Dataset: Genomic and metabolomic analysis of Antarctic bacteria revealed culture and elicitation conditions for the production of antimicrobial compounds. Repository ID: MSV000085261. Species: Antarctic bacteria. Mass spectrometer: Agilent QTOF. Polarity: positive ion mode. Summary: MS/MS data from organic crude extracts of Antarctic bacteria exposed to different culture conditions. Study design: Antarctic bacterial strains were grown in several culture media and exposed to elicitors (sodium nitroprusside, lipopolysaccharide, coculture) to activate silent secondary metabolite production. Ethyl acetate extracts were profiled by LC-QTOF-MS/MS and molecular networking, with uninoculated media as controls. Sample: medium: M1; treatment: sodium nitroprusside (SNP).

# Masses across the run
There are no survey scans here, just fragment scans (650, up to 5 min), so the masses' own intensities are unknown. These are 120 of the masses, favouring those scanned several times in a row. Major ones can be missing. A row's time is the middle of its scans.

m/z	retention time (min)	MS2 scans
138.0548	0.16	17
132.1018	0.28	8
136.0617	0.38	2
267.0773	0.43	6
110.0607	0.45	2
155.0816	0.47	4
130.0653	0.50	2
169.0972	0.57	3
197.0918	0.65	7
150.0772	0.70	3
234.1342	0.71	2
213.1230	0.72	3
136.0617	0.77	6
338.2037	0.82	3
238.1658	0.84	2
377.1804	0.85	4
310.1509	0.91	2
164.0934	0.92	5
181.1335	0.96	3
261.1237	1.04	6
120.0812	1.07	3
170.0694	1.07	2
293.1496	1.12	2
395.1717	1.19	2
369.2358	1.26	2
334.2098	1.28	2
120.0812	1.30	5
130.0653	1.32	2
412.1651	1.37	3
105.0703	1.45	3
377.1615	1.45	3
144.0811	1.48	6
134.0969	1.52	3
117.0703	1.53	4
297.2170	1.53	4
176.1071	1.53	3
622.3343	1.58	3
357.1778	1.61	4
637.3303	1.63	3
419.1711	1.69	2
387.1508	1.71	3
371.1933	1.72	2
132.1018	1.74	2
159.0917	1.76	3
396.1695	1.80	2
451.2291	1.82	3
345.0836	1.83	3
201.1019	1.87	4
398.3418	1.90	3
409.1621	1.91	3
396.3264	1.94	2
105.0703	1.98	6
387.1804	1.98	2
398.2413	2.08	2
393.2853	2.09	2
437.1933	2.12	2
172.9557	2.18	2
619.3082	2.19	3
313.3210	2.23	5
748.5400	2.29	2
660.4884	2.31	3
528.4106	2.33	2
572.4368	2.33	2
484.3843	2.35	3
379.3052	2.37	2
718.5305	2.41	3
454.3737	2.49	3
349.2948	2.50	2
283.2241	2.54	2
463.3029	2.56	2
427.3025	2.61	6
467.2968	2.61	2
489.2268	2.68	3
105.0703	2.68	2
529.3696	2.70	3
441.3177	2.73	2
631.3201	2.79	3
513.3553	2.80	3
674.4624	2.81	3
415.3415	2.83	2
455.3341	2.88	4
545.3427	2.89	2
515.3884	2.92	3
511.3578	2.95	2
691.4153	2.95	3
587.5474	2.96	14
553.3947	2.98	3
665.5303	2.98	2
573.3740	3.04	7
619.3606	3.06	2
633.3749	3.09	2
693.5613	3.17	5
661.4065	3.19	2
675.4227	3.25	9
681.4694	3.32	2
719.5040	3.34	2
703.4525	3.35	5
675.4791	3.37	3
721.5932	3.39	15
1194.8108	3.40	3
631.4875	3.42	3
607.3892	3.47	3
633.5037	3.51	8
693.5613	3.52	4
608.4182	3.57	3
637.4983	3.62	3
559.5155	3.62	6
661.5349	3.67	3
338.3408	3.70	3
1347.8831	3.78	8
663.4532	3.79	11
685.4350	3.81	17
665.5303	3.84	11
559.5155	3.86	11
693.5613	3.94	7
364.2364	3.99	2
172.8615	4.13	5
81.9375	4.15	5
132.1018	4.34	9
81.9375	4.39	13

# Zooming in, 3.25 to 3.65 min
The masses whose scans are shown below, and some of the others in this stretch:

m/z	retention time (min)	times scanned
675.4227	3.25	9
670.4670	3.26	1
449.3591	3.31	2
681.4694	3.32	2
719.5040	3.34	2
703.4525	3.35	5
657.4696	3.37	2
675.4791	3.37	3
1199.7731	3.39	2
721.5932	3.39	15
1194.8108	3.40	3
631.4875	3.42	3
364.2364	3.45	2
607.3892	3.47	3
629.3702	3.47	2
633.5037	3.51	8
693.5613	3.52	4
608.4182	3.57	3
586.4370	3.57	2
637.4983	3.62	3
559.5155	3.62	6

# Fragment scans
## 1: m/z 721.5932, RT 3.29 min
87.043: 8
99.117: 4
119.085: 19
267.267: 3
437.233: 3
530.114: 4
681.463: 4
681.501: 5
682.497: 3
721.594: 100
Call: Ion formula probably C51H77O2+. This scan alone may not settle the call.

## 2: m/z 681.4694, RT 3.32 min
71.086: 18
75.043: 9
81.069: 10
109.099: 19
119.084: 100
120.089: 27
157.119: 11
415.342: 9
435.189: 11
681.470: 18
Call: Ion formula probably C35H70O10P+.
Peaks: 681.470 precursor; 415.342 C24H47O5+; 119.084 C9H11+; 81.069 C6H9+; 75.043 C3H7O2+; 71.086 C5H11+

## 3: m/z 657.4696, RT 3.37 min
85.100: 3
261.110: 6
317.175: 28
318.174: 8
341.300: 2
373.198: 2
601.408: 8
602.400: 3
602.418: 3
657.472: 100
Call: Neutral losses: C4H8 to 601.408. By mass alone: 85.100 C6H13+.

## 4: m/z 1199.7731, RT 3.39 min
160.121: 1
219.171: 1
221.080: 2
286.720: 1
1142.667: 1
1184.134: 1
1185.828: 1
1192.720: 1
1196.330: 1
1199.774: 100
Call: Ion formula C73H108NaO12+; adduct and structure open. This scan alone may not settle the call.

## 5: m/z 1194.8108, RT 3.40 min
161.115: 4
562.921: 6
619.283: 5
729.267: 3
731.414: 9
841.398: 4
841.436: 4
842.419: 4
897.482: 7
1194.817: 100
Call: Ion formula probably C73H112NO12+. This ion alone may not settle the call. (p = 0.65).
Peaks: 1194.817 precursor; 897.482 C53H69O12+; 731.414 C44H59O9+

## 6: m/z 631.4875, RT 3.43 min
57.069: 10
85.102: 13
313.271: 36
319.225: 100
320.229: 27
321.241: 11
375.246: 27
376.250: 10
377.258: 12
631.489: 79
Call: By mass alone: 85.102 C6H13+, 57.069 C4H9+.

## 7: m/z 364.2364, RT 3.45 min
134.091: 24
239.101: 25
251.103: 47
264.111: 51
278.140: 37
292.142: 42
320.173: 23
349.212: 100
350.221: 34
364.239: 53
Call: Ion formula probably C23H30N3O+. (p = 0.57).
Peaks: 364.239 precursor; 350.221 C22H28N3O+ loss of CH2; 320.173 C20H22N3O+ loss of C3H8; 292.142 C18H18N3O+ loss of C5H12; 264.111 C16H14N3O+
Possible structures for C23H29N3O [M+H]+ (probability): 0.31 COC1=CC2=NC1=Cc1ccc([nH]1)CCCCCCCCCc1ccc2[nH]1; 0.03 COc1ccc(-c2c(C#N)c(N)nc3c2CCCCCCCCCC3)cc1; 0.66 none of these

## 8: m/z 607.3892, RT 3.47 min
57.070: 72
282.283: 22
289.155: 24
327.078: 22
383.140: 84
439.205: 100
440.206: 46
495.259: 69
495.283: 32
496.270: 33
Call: Ion C38H56O4P+, likely [M+H]+ of C38H55O4P; structure open. (p = 0.78). Class: Organic phosphoric acids and derivatives. This scan alone may not settle the call.
Peaks: 439.205 C26H32O4P+; 383.140 C22H24O4P+; 57.070 C4H9+
Possible structures for C38H55O4P [M+H]+ (probability): 0.14 CC(C)(C)c1ccc(OP(=O)(Oc2ccc(C(C)(C)C)cc2C(C)(C)C)Oc2ccc(C(C)(C)C)cc2C(C)(C)C)cc1 (in silico); 0.86 none of these

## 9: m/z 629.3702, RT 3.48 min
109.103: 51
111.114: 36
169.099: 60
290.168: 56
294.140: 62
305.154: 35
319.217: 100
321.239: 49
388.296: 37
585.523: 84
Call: Elutes with scan 8, and together they fit one molecule, C38H55O4P, as [M+H]+ there and [M+Na]+ here. The ion is then C38H55NaO4P+.

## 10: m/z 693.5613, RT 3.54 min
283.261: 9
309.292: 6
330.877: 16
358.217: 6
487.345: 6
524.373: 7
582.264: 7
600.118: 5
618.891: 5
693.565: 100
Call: Ion formula probably C40H78NaO7+. This scan alone may not settle the call.

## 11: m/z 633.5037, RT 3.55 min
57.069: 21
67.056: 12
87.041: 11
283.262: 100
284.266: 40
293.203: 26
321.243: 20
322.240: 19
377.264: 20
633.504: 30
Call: By mass alone: 57.069 C4H9+.

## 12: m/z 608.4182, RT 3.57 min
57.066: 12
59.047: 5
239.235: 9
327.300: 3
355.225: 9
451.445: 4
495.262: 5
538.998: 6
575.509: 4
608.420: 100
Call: Ion formula probably C36H60NNaO3P+. This ion alone may not settle the call.

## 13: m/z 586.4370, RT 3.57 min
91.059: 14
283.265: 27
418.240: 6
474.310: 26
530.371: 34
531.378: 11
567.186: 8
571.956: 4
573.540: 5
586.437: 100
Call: Ion C36H61NO3P+, likely [M+H]+ of C36H60NO3P; structure open. (p = 0.77). Class: Benzene and substituted derivatives. This scan alone may not settle the call.
Peaks: 586.437 precursor; 530.371 C32H53NO3P+ loss of C4H8; 474.310 C28H45NO3P+
Possible structures for C36H60NO3P [M+H]+ (probability): 0.09 CCCCN(CCCC)P(=O)(Oc1ccc(C(C)(C)C)cc1C(C)(C)C)Oc1ccc(C(C)(C)C)cc1C(C)(C)C (in silico); 0.03 CC(C)(C)c1cc(C(C)(C)C)c(OP(N)(=O)Oc2c(C(C)(C)C)cc(C(C)(C)C)cc2C(C)(C)C)c(C(C)(C)C)c1 (in silico); 0.88 none of these

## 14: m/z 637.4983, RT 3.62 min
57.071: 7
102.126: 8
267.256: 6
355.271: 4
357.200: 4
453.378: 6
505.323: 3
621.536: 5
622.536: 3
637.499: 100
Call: By mass alone: 57.071 C4H9+.

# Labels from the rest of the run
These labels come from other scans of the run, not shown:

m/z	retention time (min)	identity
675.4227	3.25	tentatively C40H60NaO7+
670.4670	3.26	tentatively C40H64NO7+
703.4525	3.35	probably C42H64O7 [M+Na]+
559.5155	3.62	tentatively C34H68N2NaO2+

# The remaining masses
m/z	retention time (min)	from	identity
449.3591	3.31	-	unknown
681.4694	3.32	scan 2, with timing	tentatively C35H70O10P+, though it may just be [M+H]+ of the molecule that gives 703.4525 (C42H64O7)
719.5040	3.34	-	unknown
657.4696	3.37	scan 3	unknown
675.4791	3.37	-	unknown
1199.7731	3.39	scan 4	probably C73H108NaO12+
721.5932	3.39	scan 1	tentatively C51H77O2+
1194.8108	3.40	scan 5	tentatively C73H112NO12+
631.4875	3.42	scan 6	unknown
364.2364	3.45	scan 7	tentatively C23H30N3O+
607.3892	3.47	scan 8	probably C38H55O4P [M+H]+
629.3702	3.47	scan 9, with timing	probably [M+Na]+ of the molecule that gives 607.3892 (C38H55O4P)
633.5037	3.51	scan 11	unknown
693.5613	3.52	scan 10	tentatively C40H78NaO7+
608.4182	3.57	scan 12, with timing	probably [M+Na]+ of the molecule that gives 586.4370 (C36H60NO3P)
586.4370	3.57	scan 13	probably C36H60NO3P [M+H]+
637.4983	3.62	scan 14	unknown

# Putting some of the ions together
- At 3.47 min, 2 masses probably come from one molecule, C38H55O4P: 607.3892 [M+H]+ and 629.3702 [M+Na]+.
- At 3.57 min, 2 masses probably come from one molecule, C36H60NO3P: 586.4370 [M+H]+ and 608.4182 [M+Na]+.